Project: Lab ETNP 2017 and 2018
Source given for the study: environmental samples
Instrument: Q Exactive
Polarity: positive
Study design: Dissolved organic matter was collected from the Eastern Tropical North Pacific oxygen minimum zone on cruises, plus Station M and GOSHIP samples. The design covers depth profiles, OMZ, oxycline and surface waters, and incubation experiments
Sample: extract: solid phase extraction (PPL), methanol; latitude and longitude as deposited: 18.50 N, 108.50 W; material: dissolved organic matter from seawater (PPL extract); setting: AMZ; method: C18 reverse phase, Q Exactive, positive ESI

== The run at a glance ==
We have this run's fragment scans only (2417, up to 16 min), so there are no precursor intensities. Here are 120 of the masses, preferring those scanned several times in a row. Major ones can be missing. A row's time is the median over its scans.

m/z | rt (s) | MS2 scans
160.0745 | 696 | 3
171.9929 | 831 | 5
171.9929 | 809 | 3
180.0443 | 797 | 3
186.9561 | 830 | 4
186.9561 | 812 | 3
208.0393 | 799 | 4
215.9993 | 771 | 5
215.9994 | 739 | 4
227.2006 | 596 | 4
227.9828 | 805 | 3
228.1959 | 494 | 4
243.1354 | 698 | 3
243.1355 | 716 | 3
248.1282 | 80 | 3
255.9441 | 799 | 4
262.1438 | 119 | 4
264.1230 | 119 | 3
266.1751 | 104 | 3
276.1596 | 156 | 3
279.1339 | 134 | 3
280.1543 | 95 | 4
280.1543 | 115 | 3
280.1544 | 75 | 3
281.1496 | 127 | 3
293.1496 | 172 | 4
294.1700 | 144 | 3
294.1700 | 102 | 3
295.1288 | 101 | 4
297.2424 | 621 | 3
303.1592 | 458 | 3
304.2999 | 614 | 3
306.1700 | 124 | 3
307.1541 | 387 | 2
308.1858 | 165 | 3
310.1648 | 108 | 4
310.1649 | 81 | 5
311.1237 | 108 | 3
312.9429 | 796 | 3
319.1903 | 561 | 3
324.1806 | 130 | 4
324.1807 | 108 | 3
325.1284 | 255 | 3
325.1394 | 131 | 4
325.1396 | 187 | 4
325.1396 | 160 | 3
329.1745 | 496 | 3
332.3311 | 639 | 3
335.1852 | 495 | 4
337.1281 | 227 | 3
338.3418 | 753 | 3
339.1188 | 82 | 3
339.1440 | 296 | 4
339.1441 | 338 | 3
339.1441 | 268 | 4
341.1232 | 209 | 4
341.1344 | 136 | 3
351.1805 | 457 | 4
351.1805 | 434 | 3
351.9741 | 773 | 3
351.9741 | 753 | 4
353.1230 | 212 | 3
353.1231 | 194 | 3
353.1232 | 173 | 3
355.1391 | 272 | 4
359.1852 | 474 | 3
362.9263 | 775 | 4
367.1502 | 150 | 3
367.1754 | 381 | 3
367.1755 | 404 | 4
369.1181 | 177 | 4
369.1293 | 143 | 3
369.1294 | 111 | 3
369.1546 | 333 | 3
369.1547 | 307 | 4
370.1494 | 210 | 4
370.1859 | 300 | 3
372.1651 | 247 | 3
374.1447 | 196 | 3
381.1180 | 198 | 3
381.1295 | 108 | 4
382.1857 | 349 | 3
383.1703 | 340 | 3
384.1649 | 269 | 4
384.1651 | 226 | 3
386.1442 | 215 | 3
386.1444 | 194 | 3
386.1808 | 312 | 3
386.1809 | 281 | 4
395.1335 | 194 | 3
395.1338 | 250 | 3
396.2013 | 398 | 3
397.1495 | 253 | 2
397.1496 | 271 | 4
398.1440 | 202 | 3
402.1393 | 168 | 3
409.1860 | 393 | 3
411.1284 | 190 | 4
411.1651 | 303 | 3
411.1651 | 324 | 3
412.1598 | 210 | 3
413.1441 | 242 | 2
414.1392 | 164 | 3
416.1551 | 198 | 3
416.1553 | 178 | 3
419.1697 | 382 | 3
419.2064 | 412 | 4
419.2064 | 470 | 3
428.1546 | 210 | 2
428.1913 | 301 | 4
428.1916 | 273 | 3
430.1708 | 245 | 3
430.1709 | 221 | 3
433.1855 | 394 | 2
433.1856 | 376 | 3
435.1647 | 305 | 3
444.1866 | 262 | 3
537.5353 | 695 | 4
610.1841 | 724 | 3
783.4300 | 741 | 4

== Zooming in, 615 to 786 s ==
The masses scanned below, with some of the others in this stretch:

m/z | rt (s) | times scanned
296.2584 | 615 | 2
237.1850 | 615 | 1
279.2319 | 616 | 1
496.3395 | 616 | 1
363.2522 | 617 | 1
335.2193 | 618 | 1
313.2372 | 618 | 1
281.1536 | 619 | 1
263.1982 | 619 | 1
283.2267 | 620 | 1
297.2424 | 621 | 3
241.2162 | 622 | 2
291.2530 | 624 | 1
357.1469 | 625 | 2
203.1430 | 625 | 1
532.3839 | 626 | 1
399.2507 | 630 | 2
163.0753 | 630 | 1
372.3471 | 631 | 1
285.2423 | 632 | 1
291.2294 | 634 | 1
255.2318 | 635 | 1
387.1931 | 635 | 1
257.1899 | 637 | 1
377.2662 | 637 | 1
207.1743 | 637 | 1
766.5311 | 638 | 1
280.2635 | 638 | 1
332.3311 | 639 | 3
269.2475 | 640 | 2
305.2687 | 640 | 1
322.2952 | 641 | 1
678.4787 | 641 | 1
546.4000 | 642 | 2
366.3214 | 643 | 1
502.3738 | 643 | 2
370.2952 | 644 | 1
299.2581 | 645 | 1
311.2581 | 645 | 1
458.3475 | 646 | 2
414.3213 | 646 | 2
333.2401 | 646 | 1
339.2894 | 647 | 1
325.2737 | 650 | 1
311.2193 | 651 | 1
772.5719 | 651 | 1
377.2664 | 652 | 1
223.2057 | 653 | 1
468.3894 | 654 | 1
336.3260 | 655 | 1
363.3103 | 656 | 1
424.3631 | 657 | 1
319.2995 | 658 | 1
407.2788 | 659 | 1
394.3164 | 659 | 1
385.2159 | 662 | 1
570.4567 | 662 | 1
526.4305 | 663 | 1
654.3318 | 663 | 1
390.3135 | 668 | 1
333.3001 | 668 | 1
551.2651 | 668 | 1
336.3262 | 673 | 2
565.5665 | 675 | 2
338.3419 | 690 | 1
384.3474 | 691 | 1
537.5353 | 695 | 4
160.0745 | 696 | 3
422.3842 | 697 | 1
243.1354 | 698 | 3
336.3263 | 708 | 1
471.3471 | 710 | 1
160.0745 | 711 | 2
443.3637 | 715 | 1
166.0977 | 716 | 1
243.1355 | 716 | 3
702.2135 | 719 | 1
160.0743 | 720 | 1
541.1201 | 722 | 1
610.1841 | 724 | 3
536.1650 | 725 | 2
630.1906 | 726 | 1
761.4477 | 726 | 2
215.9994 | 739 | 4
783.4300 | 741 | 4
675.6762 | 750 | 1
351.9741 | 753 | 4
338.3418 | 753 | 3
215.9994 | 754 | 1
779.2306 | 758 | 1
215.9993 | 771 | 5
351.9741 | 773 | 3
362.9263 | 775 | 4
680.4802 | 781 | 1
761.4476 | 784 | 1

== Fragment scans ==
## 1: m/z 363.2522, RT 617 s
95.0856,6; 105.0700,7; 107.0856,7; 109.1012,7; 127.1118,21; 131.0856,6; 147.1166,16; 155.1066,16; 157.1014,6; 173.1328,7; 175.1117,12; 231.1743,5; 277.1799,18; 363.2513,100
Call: Ion formula C22H35O4+; adduct and structure open.
Fragment ions: 95.0856 = C7H11+; 105.0700 = C8H9+; 107.0856 = C8H11+; 109.1012 = C8H13+; 127.1118 = C8H15O+; 131.0856 = C10H11+; 147.1166 = C11H15+; 155.1066 = C9H15O2+; 157.1014 = C12H13+; 173.1328 = C13H17+; 175.1117 = C12H15O+; 231.1743 = C16H23O+; 277.1799 = C17H25O3+ loss of C5H10O; 363.2513 = C22H35O4+ precursor

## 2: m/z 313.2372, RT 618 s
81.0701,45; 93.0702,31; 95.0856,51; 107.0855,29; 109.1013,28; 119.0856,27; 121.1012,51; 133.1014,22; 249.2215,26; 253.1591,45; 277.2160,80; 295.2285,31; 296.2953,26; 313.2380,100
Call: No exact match. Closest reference: FA 18:2;O3 ([M+H-H2O]+ 311.2217), shifted by +2.0157 (+H2). That gives C18H33O4+. The formula is firmer than the structure.
Fragment ions: 81.0701 = C6H9+; 93.0702 = C7H9+; 95.0856 = C7H11+; 107.0855 = C8H11+; 109.1013 = C8H13+; 119.0856 = C9H11+; 121.1012 = C9H13+; 133.1014 = C10H13+; 277.2160 = C18H29O2+ loss of 2 H2O; 313.2380 = C18H33O4+ precursor

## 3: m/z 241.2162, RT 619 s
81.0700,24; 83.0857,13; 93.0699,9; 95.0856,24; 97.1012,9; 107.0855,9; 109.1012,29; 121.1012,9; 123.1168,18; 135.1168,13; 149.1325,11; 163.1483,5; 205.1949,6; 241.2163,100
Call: Ion formula C15H29O2+; adduct and structure open.
Fragment ions: 81.0700 = C6H9+; 83.0857 = C6H11+; 93.0699 = C7H9+; 95.0856 = C7H11+; 97.1012 = C7H13+; 107.0855 = C8H11+; 109.1012 = C8H13+; 121.1012 = C9H13+; 123.1168 = C9H15+; 163.1483 = C12H19+; 205.1949 = C15H25+ loss of 2 H2O; 241.2163 = C15H29O2+ precursor

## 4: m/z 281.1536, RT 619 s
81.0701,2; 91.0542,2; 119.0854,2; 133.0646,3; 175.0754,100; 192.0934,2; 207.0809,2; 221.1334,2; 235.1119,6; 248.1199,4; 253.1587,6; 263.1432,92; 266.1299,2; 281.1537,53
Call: Ion formula C19H21O2+; adduct and structure open.
Fragment ions: 175.0754 = C11H11O2+; 235.1119 = C17H15O+ loss of C2H6O; 253.1587 = C18H21O+ loss of CO; 263.1432 = C19H19O+ loss of H2O; 281.1537 = C19H21O2+ precursor

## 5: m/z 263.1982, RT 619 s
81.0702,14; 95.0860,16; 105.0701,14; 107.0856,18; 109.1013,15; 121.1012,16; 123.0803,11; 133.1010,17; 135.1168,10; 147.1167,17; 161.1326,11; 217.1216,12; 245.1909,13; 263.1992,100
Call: Ion formula C15H28NaO2+; adduct and structure open. This ion alone may not settle the call.
Fragment ions: 81.0702 = C6H9+; 95.0860 = C7H11+; 105.0701 = C8H9+; 107.0856 = C8H11+; 109.1013 = C8H13+; 121.1012 = C9H13+; 123.0803 = C8H11O+; 133.1010 = C10H13+; 135.1168 = C10H15+; 161.1326 = C12H17+; 263.1992 = C15H28NaO2+ precursor

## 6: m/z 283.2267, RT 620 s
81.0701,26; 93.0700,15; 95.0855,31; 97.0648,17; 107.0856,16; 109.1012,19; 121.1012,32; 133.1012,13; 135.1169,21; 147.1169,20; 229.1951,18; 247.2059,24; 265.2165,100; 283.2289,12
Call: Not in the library, but it fragments like FA 18:2;O offset by -14.0157 = -CH2. Likely C17H30O3, observed as [M+H]+. Suggests one CH2 fewer (demethylated form or lower homolog). The link is tentative.
Fragment ions: 81.0701 = C6H9+; 93.0700 = C7H9+; 95.0855 = C7H11+; 97.0648 = C6H9O+; 107.0856 = C8H11+; 109.1012 = C8H13+; 121.1012 = C9H13+; 133.1012 = C10H13+; 135.1169 = C10H15+; 147.1169 = C11H15+; 229.1951 = C17H25+ loss of 3 H2O; 247.2059 = C17H27O+ loss of 2 H2O; 265.2165 = C17H29O2+ loss of H2O; 283.2289 = C17H31O3+ precursor

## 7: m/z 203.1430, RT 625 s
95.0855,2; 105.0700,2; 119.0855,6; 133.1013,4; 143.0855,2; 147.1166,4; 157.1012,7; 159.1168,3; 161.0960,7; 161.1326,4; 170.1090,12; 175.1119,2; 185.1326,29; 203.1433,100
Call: C14H19O+; most likely C14H18O as [M+H]+. No structure assigned.
Fragment ions: 95.0855 = C7H11+; 105.0700 = C8H9+ loss of C6H10O; 119.0855 = C9H11+ loss of C5H8O; 133.1013 = C10H13+ loss of C4H6O; 143.0855 = C11H11+ loss of C3H8O; 147.1166 = C11H15+ loss of C3H4O; 157.1012 = C12H13+ loss of C2H6O; 159.1168 = C12H15+ loss of C2H4O; 161.0960 = C11H13O+ loss of C3H6; 161.1326 = C12H17+ loss of C2H2O; 170.1090 = C13H14+•; 175.1119 = C12H15O+ loss of C2H4; 185.1326 = C14H17+ loss of H2O; 203.1433 = C14H19O+ precursor

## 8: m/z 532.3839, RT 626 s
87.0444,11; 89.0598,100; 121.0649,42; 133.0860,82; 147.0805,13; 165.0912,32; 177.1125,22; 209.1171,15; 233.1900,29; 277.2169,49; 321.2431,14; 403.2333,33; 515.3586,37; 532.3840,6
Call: Ion formula C28H54NO8+; adduct and structure open. Likely class: Benzene and substituted derivatives.
Fragment ions: 87.0444 = C4H7O2+; 121.0649 = C8H9O+; 147.0805 = C10H11O+; 165.0912 = C10H13O2+; 209.1171 = C12H17O3+; 233.1900 = C16H25O+; 277.2169 = C18H29O2+; 403.2333 = C20H35O8+; 515.3586 = C28H51O8+ loss of NH3; 532.3840 = C28H54NO8+ precursor

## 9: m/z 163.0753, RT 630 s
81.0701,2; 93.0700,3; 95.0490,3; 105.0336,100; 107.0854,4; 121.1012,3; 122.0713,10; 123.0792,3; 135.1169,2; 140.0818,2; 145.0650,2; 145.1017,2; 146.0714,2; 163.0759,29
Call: Ion formula C10H11O2+; adduct and structure open.
Fragment ions: 105.0336 = C7H5O+ loss of C3H6O; 107.0854 = C8H11+ loss of C2O2; 163.0759 = C10H11O2+ precursor
Chance of each structure for C10H10O2 [M+H]+: Allyl benzoate, C=CCOC(=O)c1ccccc1: 26%; Benzoylacetone, CC(=O)CC(=O)c1ccccc1: 10%; cyclopropyl benzoate, O=C(OC1CC1)c1ccccc1: 6%; none of these: 58%

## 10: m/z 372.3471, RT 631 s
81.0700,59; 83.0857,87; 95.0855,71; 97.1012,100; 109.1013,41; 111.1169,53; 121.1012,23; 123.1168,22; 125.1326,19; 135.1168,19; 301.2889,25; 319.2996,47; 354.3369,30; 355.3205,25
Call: Ion formula C22H46NO3+; adduct and structure open.
Fragment ions: 81.0700 = C6H9+; 83.0857 = C6H11+; 95.0855 = C7H11+; 97.1012 = C7H13+; 109.1013 = C8H13+; 111.1169 = C8H15+; 121.1012 = C9H13+; 123.1168 = C9H15+; 125.1326 = C9H17+; 135.1168 = C10H15+; 301.2889 = C22H37+; 319.2996 = C22H39O+ loss of 2 H2O + NH3; 354.3369 = C22H44NO2+ loss of H2O; 355.3205 = C22H43O3+ loss of NH3

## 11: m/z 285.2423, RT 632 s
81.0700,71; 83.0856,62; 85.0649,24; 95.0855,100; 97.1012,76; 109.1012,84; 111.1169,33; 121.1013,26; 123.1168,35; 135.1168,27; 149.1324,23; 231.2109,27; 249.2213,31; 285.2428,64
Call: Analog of FA 16:1; mass difference +30.0106, +CH2O. Formula C17H32O3, [M+H]+. Treat the relationship as a lead only.
Fragment ions: 81.0700 = C6H9+; 83.0856 = C6H11+; 85.0649 = C5H9O+; 95.0855 = C7H11+; 97.1012 = C7H13+; 109.1012 = C8H13+; 111.1169 = C8H15+; 121.1013 = C9H13+; 123.1168 = C9H15+; 135.1168 = C10H15+; 149.1324 = C11H17+; 249.2213 = C17H29O+ loss of 2 H2O; 285.2428 = C17H33O3+ precursor

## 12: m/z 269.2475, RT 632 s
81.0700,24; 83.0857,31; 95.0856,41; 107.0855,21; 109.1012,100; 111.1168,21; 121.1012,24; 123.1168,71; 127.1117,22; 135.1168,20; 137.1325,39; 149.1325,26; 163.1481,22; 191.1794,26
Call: C17H33O2+; most likely C17H32O2 as [M+H]+. No structure assigned.
Fragment ions: 81.0700 = C6H9+; 83.0857 = C6H11+; 95.0856 = C7H11+; 107.0855 = C8H11+; 109.1012 = C8H13+; 111.1168 = C8H15+; 121.1012 = C9H13+; 123.1168 = C9H15+; 127.1117 = C8H15O+; 135.1168 = C10H15+; 137.1325 = C10H17+; 191.1794 = C14H23+

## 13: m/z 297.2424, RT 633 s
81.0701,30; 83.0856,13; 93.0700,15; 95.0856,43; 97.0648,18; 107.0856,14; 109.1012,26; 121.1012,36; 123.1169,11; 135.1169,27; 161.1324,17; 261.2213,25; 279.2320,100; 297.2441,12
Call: Ion formula C18H33O3+; adduct and structure open.
Fragment ions: 81.0701 = C6H9+; 83.0856 = C6H11+; 93.0700 = C7H9+; 95.0856 = C7H11+; 97.0648 = C6H9O+; 107.0856 = C8H11+; 109.1012 = C8H13+; 121.1012 = C9H13+; 123.1169 = C9H15+; 135.1169 = C10H15+; 161.1324 = C12H17+; 261.2213 = C18H29O+ loss of 2 H2O; 279.2320 = C18H31O2+ loss of H2O; 297.2441 = C18H33O3+ precursor

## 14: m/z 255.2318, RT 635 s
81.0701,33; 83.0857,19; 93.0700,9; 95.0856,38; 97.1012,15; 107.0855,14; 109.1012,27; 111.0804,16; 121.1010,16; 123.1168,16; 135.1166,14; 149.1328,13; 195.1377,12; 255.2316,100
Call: Ion formula C16H31O2+; adduct and structure open.
Fragment ions: 81.0701 = C6H9+; 83.0857 = C6H11+; 93.0700 = C7H9+; 95.0856 = C7H11+; 97.1012 = C7H13+; 107.0855 = C8H11+; 109.1012 = C8H13+; 111.0804 = C7H11O+; 121.1010 = C9H13+; 123.1168 = C9H15+; 135.1166 = C10H15+; 255.2316 = C16H31O2+ precursor

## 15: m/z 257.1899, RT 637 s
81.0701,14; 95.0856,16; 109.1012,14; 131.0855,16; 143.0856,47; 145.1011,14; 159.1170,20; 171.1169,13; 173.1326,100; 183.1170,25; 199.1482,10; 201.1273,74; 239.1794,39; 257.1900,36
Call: Ion formula C18H25O+; adduct and structure open.
Fragment ions: 81.0701 = C6H9+; 95.0856 = C7H11+; 109.1012 = C8H13+; 131.0855 = C10H11+; 143.0856 = C11H11+; 145.1011 = C11H13+; 159.1170 = C12H15+ loss of C6H10O; 171.1169 = C13H15+ loss of C5H10O; 173.1326 = C13H17+ loss of C5H8O; 183.1170 = C14H15+ loss of C4H10O; 199.1482 = C15H19+ loss of C3H6O; 201.1273 = C14H17O+ loss of C4H8; 239.1794 = C18H23+ loss of H2O; 257.1900 = C18H25O+ precursor

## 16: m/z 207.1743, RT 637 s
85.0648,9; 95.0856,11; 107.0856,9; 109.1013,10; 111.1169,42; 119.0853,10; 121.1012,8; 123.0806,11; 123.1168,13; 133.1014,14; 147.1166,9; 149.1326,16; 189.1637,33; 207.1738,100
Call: C14H23O+; most likely C14H22O as [M+H]+. No structure assigned.
Fragment ions: 85.0648 = C5H9O+; 95.0856 = C7H11+; 107.0856 = C8H11+; 109.1013 = C8H13+ loss of C6H10O; 111.1169 = C8H15+ loss of C6H8O; 119.0853 = C9H11+ loss of C5H12O; 121.1012 = C9H13+ loss of C5H10O; 123.0806 = C8H11O+ loss of C6H12; 123.1168 = C9H15+ loss of C5H8O; 133.1014 = C10H13+ loss of C4H10O; 147.1166 = C11H15+ loss of C3H8O; 149.1326 = C11H17+ loss of C3H6O; 189.1637 = C14H21+ loss of H2O; 207.1738 = C14H23O+ precursor

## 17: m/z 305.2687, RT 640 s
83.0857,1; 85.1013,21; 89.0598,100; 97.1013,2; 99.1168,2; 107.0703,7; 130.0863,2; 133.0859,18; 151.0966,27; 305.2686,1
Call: Ion formula C17H37O4+; adduct and structure open. Likely class: Organooxygen compounds.
Fragment ions: 85.1013 = C6H13+; 107.0703 = C4H11O3+; 151.0966 = C6H15O4+; 305.2686 = C17H37O4+ precursor

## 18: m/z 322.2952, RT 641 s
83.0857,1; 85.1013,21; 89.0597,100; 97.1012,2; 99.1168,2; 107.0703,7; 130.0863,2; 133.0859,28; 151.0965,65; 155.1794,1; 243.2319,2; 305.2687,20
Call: Tentatively 2-[2-(2-undecoxyethoxy)ethoxy]ethanol, CCCCCCCCCCCOCCOCCOCCO or a related isomer (C17H36O4, [M+NH4]+). Likely class: Organooxygen compounds.
Fragment ions: 85.1013 = C6H13+; 107.0703 = C4H11O3+; 151.0965 = C6H15O4+; 305.2687 = C17H37O4+ loss of NH3

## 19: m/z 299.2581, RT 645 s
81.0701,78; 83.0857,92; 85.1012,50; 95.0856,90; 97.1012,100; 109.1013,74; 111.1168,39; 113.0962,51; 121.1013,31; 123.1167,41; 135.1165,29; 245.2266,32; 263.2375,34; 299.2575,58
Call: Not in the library, but it fragments like FA 18:2 offset by +18.0106 = +H2O. Ion formula C18H35O3+. Reads as water added: a hydrated form, or a less dehydrated ion of the same compound. The link is tentative.
Fragment ions: 81.0701 = C6H9+; 83.0857 = C6H11+; 85.1012 = C6H13+; 95.0856 = C7H11+; 97.1012 = C7H13+; 109.1013 = C8H13+; 111.1168 = C8H15+; 113.0962 = C7H13O+; 121.1013 = C9H13+; 123.1167 = C9H15+; 135.1165 = C10H15+; 245.2266 = C18H29+ loss of 3 H2O; 263.2375 = C18H31O+ loss of 2 H2O; 299.2575 = C18H35O3+ precursor

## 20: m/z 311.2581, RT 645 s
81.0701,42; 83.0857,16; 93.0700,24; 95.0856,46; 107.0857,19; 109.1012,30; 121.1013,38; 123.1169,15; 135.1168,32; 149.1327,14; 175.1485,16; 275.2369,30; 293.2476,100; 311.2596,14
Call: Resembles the [M+H]+ spectrum of FA 20:2 (m/z 309.2788); the precursor differs by +O -CH2. So [M+H]+ of C19H34O3. Treat the relationship as a lead only.
Fragment ions: 81.0701 = C6H9+; 83.0857 = C6H11+; 93.0700 = C7H9+; 95.0856 = C7H11+; 107.0857 = C8H11+; 109.1012 = C8H13+; 121.1013 = C9H13+; 123.1169 = C9H15+; 135.1168 = C10H15+; 149.1327 = C11H17+; 275.2369 = C19H31O+ loss of 2 H2O; 293.2476 = C19H33O2+ loss of H2O; 311.2596 = C19H35O3+ precursor

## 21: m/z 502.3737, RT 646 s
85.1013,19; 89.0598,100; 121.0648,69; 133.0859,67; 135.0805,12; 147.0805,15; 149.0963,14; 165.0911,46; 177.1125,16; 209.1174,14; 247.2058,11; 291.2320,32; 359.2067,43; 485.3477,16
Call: Ion formula C27H52NO7+; adduct and structure open. Likely class: Benzene and substituted derivatives.
Fragment ions: 85.1013 = C6H13+; 121.0648 = C8H9O+; 135.0805 = C9H11O+; 147.0805 = C10H11O+; 149.0963 = C10H13O+; 165.0911 = C10H13O2+; 209.1174 = C12H17O3+; 247.2058 = C17H27O+; 359.2067 = C18H31O7+; 485.3477 = C27H49O7+ loss of NH3

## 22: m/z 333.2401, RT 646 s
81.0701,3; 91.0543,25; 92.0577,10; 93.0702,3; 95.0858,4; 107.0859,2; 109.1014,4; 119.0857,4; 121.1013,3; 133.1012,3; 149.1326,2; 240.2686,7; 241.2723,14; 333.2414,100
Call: Appears at about the same time as scan 20, and the two masses fit one molecule, C19H34O3, as [M+H]+ there and [M+Na]+ here. Tentatively the lipid FA 19:2;O (C19H34O3, [M+Na]+).
Fragment ions: 81.0701 = C6H9+; 91.0543 = C7H7+; 93.0702 = C7H9+; 95.0858 = C7H11+; 107.0859 = C8H11+; 109.1014 = C8H13+; 119.0857 = C9H11+; 121.1013 = C9H13+; 133.1012 = C10H13+; 149.1326 = C11H17+; 333.2414 = C19H34NaO3+ precursor

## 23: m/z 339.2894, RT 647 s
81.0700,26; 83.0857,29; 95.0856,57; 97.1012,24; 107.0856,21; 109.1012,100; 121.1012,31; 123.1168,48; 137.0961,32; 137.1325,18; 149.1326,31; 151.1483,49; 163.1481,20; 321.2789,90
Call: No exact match. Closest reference: FA 18:2 ([M+H]+ 281.2475), shifted by +58.0419 (+C3H6O). Likely C21H38O3, observed as [M+H]+. The scaffold is a hypothesis.
Fragment ions: 81.0700 = C6H9+; 83.0857 = C6H11+; 95.0856 = C7H11+; 97.1012 = C7H13+; 107.0856 = C8H11+; 109.1012 = C8H13+; 121.1012 = C9H13+; 123.1168 = C9H15+; 137.0961 = C9H13O+; 137.1325 = C10H17+; 149.1326 = C11H17+; 151.1483 = C11H19+; 163.1481 = C12H19+; 321.2789 = C21H37O2+ loss of H2O

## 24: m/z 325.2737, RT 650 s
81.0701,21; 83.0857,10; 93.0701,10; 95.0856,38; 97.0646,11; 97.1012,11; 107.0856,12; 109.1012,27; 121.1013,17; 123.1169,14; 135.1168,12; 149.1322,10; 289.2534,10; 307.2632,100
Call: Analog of FA 20:2; mass difference +15.9949, +O. That gives C20H36O3 ([M+H]+). Reads as an extra oxygen (hydroxylated or oxidized form). The formula is firmer than the structure.
Fragment ions: 81.0701 = C6H9+; 83.0857 = C6H11+; 93.0701 = C7H9+; 95.0856 = C7H11+; 97.0646 = C6H9O+; 97.1012 = C7H13+; 107.0856 = C8H11+; 109.1012 = C8H13+; 121.1013 = C9H13+; 123.1169 = C9H15+; 135.1168 = C10H15+; 149.1322 = C11H17+; 289.2534 = C20H33O+ loss of 2 H2O; 307.2632 = C20H35O2+ loss of H2O

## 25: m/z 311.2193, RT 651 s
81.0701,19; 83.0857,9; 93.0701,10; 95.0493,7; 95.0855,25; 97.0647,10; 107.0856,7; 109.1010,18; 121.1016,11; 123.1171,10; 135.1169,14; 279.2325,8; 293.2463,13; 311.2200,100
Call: C16H32NaO4+; most likely C16H32O4 as [M+Na]+. No structure assigned.
Fragment ions: 81.0701 = C6H9+; 83.0857 = C6H11+; 93.0701 = C7H9+; 95.0493 = C6H7O+; 95.0855 = C7H11+; 97.0647 = C6H9O+; 107.0856 = C8H11+; 109.1010 = C8H13+; 121.1016 = C9H13+; 123.1171 = C9H15+; 135.1169 = C10H15+; 311.2200 = C16H32NaO4+ precursor

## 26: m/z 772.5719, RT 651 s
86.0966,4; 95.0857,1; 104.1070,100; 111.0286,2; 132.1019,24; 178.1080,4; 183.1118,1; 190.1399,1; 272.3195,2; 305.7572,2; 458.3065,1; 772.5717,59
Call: Best ion formula, uncertain: C46H78NO8+.
Fragment ions: 86.0966 = C5H12N+; 104.1070 = C5H14NO+; 132.1019 = C6H14NO2+; 772.5717 = C46H78NO8+ precursor

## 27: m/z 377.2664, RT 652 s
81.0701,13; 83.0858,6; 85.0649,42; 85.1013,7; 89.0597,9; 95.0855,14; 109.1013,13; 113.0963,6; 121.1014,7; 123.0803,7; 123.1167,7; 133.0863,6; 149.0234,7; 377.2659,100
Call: Ion formula C21H38NaO4+; adduct and structure open. This ion alone may not settle the call.
Fragment ions: 81.0701 = C6H9+; 83.0858 = C6H11+; 85.0649 = C5H9O+; 85.1013 = C6H13+; 95.0855 = C7H11+; 109.1013 = C8H13+; 113.0963 = C7H13O+; 121.1014 = C9H13+; 123.0803 = C8H11O+; 123.1167 = C9H15+; 377.2659 = C21H38NaO4+ precursor

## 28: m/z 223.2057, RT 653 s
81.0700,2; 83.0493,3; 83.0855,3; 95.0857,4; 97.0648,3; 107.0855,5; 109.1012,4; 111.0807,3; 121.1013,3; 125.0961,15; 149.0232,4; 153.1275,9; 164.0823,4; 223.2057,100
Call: C15H27O+; most likely C15H26O as [M+H]+. No structure assigned.
Fragment ions: 81.0700 = C6H9+; 83.0493 = C5H7O+; 83.0855 = C6H11+; 95.0857 = C7H11+; 97.0648 = C6H9O+; 107.0855 = C8H11+; 109.1012 = C8H13+; 111.0807 = C7H11O+; 121.1013 = C9H13+; 125.0961 = C8H13O+ loss of C7H14; 153.1275 = C10H17O+ loss of C5H10; 223.2057 = C15H27O+ precursor
Chance of each structure for C15H26O [M+H]+: 3-heptyl-5,5-dimethylcyclohex-2-en-1-one, CCCCCCCC1=CC(=O)CC(C)(C)C1: 43%; none of these: 57%

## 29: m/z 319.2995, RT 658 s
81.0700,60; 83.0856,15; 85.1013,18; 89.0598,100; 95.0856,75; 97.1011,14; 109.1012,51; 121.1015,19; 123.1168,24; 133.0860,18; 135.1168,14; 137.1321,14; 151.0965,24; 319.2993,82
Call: Best ion formula, uncertain: C22H39O+.
Fragment ions: 81.0700 = C6H9+; 83.0856 = C6H11+; 85.1013 = C6H13+; 95.0856 = C7H11+; 97.1011 = C7H13+; 109.1012 = C8H13+; 121.1015 = C9H13+; 123.1168 = C9H15+; 135.1168 = C10H15+; 137.1321 = C10H17+; 319.2993 = C22H39O+ precursor

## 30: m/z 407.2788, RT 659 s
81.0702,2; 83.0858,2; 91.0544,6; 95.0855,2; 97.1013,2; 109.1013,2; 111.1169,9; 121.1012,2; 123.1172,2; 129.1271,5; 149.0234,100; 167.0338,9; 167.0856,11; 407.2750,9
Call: C24H39O5+; most likely C24H38O5 as [M+H]+. No structure assigned.
Fragment ions: 91.0544 = C7H7+; 111.1169 = C8H15+; 129.1271 = C8H17O+; 149.0234 = C8H5O3+; 167.0338 = C8H7O4+; 167.0856 = C13H11+; 407.2750 = C24H39O5+ precursor

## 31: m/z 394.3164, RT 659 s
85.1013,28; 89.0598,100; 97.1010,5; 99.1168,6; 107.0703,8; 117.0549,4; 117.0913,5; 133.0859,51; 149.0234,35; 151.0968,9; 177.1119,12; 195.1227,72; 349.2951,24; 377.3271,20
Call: C20H44NO6+; most likely C20H40O6 as [M+NH4]+. No structure assigned. Likely class: Carboxylic acids and derivatives.
Fragment ions: 85.1013 = C6H13+; 89.0598 = C4H9O2+; 97.1010 = C7H13+; 99.1168 = C7H15+; 107.0703 = C4H11O3+; 117.0549 = C5H9O3+; 117.0913 = C6H13O2+; 133.0859 = C6H13O3+; 151.0968 = C6H15O4+; 177.1119 = C8H17O4+; 195.1227 = C8H19O5+; 349.2951 = C19H41O5+ loss of CH3NO
Chance of each structure for C20H40O6 [M+NH4]+: CCCCCCCCCCCOCCOCCOCCOCCOC=O (in silico): 11%; CCCCCCCCC=COCCOCCOCCOCCOCCO (in silico): 3%; none of these: 86%

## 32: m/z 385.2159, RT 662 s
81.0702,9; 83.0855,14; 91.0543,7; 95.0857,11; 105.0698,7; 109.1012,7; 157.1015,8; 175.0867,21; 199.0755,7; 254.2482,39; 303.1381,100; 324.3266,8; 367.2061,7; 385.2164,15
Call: Formula C19H32N2O4S ([M+H]+), rings plus double bonds: 5. No structure assigned.
Fragment ions: 81.0702 = C6H9+; 83.0855 = C6H11+; 91.0543 = C7H7+; 95.0857 = C7H11+; 105.0698 = C8H9+; 109.1012 = C8H13+; 157.1015 = C12H13+; 175.0867 = C10H11N2O+; 254.2482 = C16H32NO+; 303.1381 = C13H23N2O4S+ loss of C6H10; 367.2061 = C19H31N2O3S+ loss of H2O; 385.2164 = C19H33N2O4S+ precursor

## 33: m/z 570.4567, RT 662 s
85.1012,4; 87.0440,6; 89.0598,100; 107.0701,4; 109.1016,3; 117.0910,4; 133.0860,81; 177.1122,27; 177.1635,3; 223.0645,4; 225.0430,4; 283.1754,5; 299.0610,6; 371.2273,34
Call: C29H64NO9+; most likely C29H60O9 as [M+NH4]+. No structure assigned. Likely class: Organooxygen compounds.
Fragment ions: 85.1012 = C6H13+; 87.0440 = C4H7O2+; 89.0598 = C4H9O2+; 107.0701 = C4H11O3+; 133.0860 = C6H13O3+; 177.1122 = C8H17O4+; 283.1754 = C12H27O7+; 371.2273 = C16H35O9+
Chance of each structure for C29H60O9 [M+NH4]+: CCCCCCCCCCCC(C)OCCOCCOCCOCCOCCOCCOCCOCCO: 26%; CCCCCCCCCCCCCOCCOCCOCCOCCOCCOCCOCCOCCO: 14%; CCCCCCCCCCC(CC)OCCOCCOCCOCCOCCOCCOCCOCCO (in silico): 4%; CCCCCCC(CCCCCC)OCCOCCOCCOCCOCCOCCOCCOCCO (in silico): 3%; none of these: 53%

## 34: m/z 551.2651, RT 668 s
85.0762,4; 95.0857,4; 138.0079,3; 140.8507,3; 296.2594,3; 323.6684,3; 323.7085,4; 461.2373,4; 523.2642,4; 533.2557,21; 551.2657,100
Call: Best ion formula, uncertain: C33H35N4O4+.
Fragment ions: 85.0762 = C4H9N2+; 95.0857 = C7H11+; 533.2557 = C33H33N4O3+ loss of H2O; 551.2657 = C33H35N4O4+ precursor
Chance of each structure for C33H34N4O4 [M+H]+: CCCCc1nc(C)n(-c2cccc(C(C)(C)O)c2)c(=O)c1Cc1ccc(-c2ccccc2-c2noc(=O)[nH]2)cc1: 13%; none of these: 87%

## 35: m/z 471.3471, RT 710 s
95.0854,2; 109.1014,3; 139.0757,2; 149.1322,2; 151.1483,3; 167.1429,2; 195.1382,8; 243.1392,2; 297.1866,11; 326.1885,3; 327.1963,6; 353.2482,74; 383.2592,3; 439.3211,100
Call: C30H47O4+; most likely C30H46O4 as [M+H]+. No structure assigned.
Fragment ions: 195.1382 = C12H19O2+; 327.1963 = C21H27O3+; 353.2482 = C24H33O2+; 439.3211 = C29H43O3+ loss of CH4O

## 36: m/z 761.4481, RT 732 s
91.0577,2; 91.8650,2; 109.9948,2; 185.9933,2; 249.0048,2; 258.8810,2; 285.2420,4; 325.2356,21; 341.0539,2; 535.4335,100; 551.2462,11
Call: Tentatively the lipid SQDG 28:0 (C37H70O12S, [M+Na]+).
Fragment ions: 325.2356 = C17H34NaO4+; 535.4335 = C31H60NaO5+

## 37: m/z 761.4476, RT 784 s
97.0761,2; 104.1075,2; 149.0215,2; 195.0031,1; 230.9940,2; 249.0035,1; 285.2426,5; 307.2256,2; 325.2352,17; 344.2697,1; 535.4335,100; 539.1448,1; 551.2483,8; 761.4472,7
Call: Tentatively the lipid SQDG 28:0 (C37H70O12S, [M+Na]+).
Fragment ions: 285.2426 = C17H33O3+; 325.2352 = C17H34NaO4+; 535.4335 = C31H60NaO5+; 551.2483 = C23H44NaO11S+; 761.4472 = C37H70NaO12S+ precursor

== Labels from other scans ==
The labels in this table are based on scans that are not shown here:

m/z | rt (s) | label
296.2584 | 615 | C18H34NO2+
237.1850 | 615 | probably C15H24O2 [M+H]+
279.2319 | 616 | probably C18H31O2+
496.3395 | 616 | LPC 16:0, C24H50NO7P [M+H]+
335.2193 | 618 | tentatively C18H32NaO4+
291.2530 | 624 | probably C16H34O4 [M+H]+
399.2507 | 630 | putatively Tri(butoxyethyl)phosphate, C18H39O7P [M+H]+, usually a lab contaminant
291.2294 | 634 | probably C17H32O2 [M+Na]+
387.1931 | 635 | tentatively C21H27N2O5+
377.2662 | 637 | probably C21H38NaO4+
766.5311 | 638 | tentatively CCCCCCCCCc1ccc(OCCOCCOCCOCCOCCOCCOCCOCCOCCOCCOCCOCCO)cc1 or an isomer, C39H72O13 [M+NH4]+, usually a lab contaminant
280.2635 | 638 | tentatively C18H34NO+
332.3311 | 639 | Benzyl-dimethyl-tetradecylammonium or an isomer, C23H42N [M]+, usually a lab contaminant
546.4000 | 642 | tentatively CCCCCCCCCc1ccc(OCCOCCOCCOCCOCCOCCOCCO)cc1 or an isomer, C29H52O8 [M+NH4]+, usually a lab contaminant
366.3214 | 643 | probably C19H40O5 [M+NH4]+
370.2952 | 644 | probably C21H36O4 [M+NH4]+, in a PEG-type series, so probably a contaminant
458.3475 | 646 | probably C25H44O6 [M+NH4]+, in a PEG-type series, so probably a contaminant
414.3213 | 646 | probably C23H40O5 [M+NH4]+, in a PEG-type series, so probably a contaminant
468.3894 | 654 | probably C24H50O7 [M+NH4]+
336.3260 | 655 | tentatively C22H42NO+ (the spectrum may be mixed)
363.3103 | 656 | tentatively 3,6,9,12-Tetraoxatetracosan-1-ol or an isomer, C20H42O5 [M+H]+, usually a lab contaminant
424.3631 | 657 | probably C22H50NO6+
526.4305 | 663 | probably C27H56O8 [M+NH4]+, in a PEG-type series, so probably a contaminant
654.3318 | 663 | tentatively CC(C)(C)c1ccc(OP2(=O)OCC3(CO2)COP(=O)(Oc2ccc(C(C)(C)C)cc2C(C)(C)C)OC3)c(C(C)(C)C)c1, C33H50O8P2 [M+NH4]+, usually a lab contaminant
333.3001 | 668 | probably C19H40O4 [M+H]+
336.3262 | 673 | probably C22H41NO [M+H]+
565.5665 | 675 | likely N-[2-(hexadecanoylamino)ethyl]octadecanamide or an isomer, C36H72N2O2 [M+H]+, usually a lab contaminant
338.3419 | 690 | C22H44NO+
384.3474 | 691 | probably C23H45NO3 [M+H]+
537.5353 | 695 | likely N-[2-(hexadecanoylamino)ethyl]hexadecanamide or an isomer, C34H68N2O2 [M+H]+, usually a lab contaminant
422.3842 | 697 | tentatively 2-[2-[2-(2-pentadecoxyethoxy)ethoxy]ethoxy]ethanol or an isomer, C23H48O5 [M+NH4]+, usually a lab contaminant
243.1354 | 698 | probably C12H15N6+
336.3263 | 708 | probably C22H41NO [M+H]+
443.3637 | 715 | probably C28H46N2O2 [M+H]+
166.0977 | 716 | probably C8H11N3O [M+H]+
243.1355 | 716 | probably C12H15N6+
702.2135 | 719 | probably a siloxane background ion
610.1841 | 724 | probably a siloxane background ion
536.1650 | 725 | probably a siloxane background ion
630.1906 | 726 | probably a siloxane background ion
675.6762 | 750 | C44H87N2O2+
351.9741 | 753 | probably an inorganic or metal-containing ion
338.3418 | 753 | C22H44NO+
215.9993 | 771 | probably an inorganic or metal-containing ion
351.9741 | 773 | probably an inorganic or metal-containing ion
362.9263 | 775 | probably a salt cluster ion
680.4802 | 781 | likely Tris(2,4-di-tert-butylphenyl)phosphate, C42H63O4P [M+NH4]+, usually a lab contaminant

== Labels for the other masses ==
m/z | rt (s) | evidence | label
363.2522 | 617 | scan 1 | C22H35O4+
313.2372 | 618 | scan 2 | C18H33O4+
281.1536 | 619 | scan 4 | C19H21O2+
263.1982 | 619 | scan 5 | probably C15H28NaO2+
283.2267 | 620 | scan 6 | probably C17H30O3 [M+H]+
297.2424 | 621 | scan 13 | C18H33O3+
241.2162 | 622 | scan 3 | C15H29O2+
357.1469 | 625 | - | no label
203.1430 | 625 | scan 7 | probably C14H18O [M+H]+
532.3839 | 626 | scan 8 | C28H54NO8+
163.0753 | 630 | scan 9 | C10H11O2+
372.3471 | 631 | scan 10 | C22H46NO3+
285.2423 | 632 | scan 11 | probably C17H32O3 [M+H]+
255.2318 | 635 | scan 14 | C16H31O2+
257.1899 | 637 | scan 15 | C18H25O+
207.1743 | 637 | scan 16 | probably C14H22O [M+H]+
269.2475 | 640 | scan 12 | probably C17H32O2 [M+H]+
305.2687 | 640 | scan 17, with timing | probably [M+H]+ of the molecule that gives 322.2952 (tentatively 2-[2-(2-undecoxyethoxy)ethoxy]ethanol or an isomer), usually a lab contaminant
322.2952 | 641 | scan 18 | tentatively 2-[2-(2-undecoxyethoxy)ethoxy]ethanol or an isomer, C17H36O4 [M+NH4]+, usually a lab contaminant
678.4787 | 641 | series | probably an ethoxylated polymer, one of a series with steps of C2H4O
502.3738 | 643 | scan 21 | C27H52NO7+, in a PEG-type series, so probably a contaminant
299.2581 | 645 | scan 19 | C18H35O3+
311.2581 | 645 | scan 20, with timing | probably [M+H]+ of the molecule that gives 333.2401 (tentatively FA 19:2;O)
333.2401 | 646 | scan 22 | tentatively FA 19:2;O, C19H34O3 [M+Na]+
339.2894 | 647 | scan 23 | probably C21H38O3 [M+H]+
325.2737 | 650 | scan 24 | probably C20H36O3 [M+H]+
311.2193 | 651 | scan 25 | probably C16H32O4 [M+Na]+
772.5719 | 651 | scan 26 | tentatively C46H78NO8+
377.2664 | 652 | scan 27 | probably C21H38NaO4+
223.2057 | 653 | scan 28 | probably C15H26O [M+H]+
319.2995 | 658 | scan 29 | tentatively C22H39O+
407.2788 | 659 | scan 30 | probably C24H38O5 [M+H]+
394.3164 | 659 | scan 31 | probably C20H40O6 [M+NH4]+
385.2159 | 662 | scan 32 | probably C19H32N2O4S [M+H]+
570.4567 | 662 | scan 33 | probably C29H60O9 [M+NH4]+, in a PEG-type series, so probably a contaminant
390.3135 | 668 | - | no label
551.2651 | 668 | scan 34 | tentatively C33H35N4O4+
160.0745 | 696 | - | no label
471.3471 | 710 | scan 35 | probably C30H46O4 [M+H]+
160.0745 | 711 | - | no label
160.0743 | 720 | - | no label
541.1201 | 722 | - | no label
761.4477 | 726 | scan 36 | tentatively SQDG 28:0, C37H70O12S [M+Na]+
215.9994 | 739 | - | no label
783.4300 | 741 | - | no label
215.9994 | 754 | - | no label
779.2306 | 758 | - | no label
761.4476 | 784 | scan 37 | tentatively SQDG 28:0, C37H70O12S [M+Na]+

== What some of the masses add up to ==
- At 641 s, 2 masses probably come from one molecule, tentatively 2-[2-(2-undecoxyethoxy)ethoxy]ethanol or an isomer (C17H36O4), usually a lab contaminant: 322.2952 [M+NH4]+ and 305.2687 [M+H]+.
- At 646 s, 2 masses probably come from one molecule, tentatively FA 19:2;O (C19H34O3): 333.2401 [M+Na]+ and 311.2581 [M+H]+.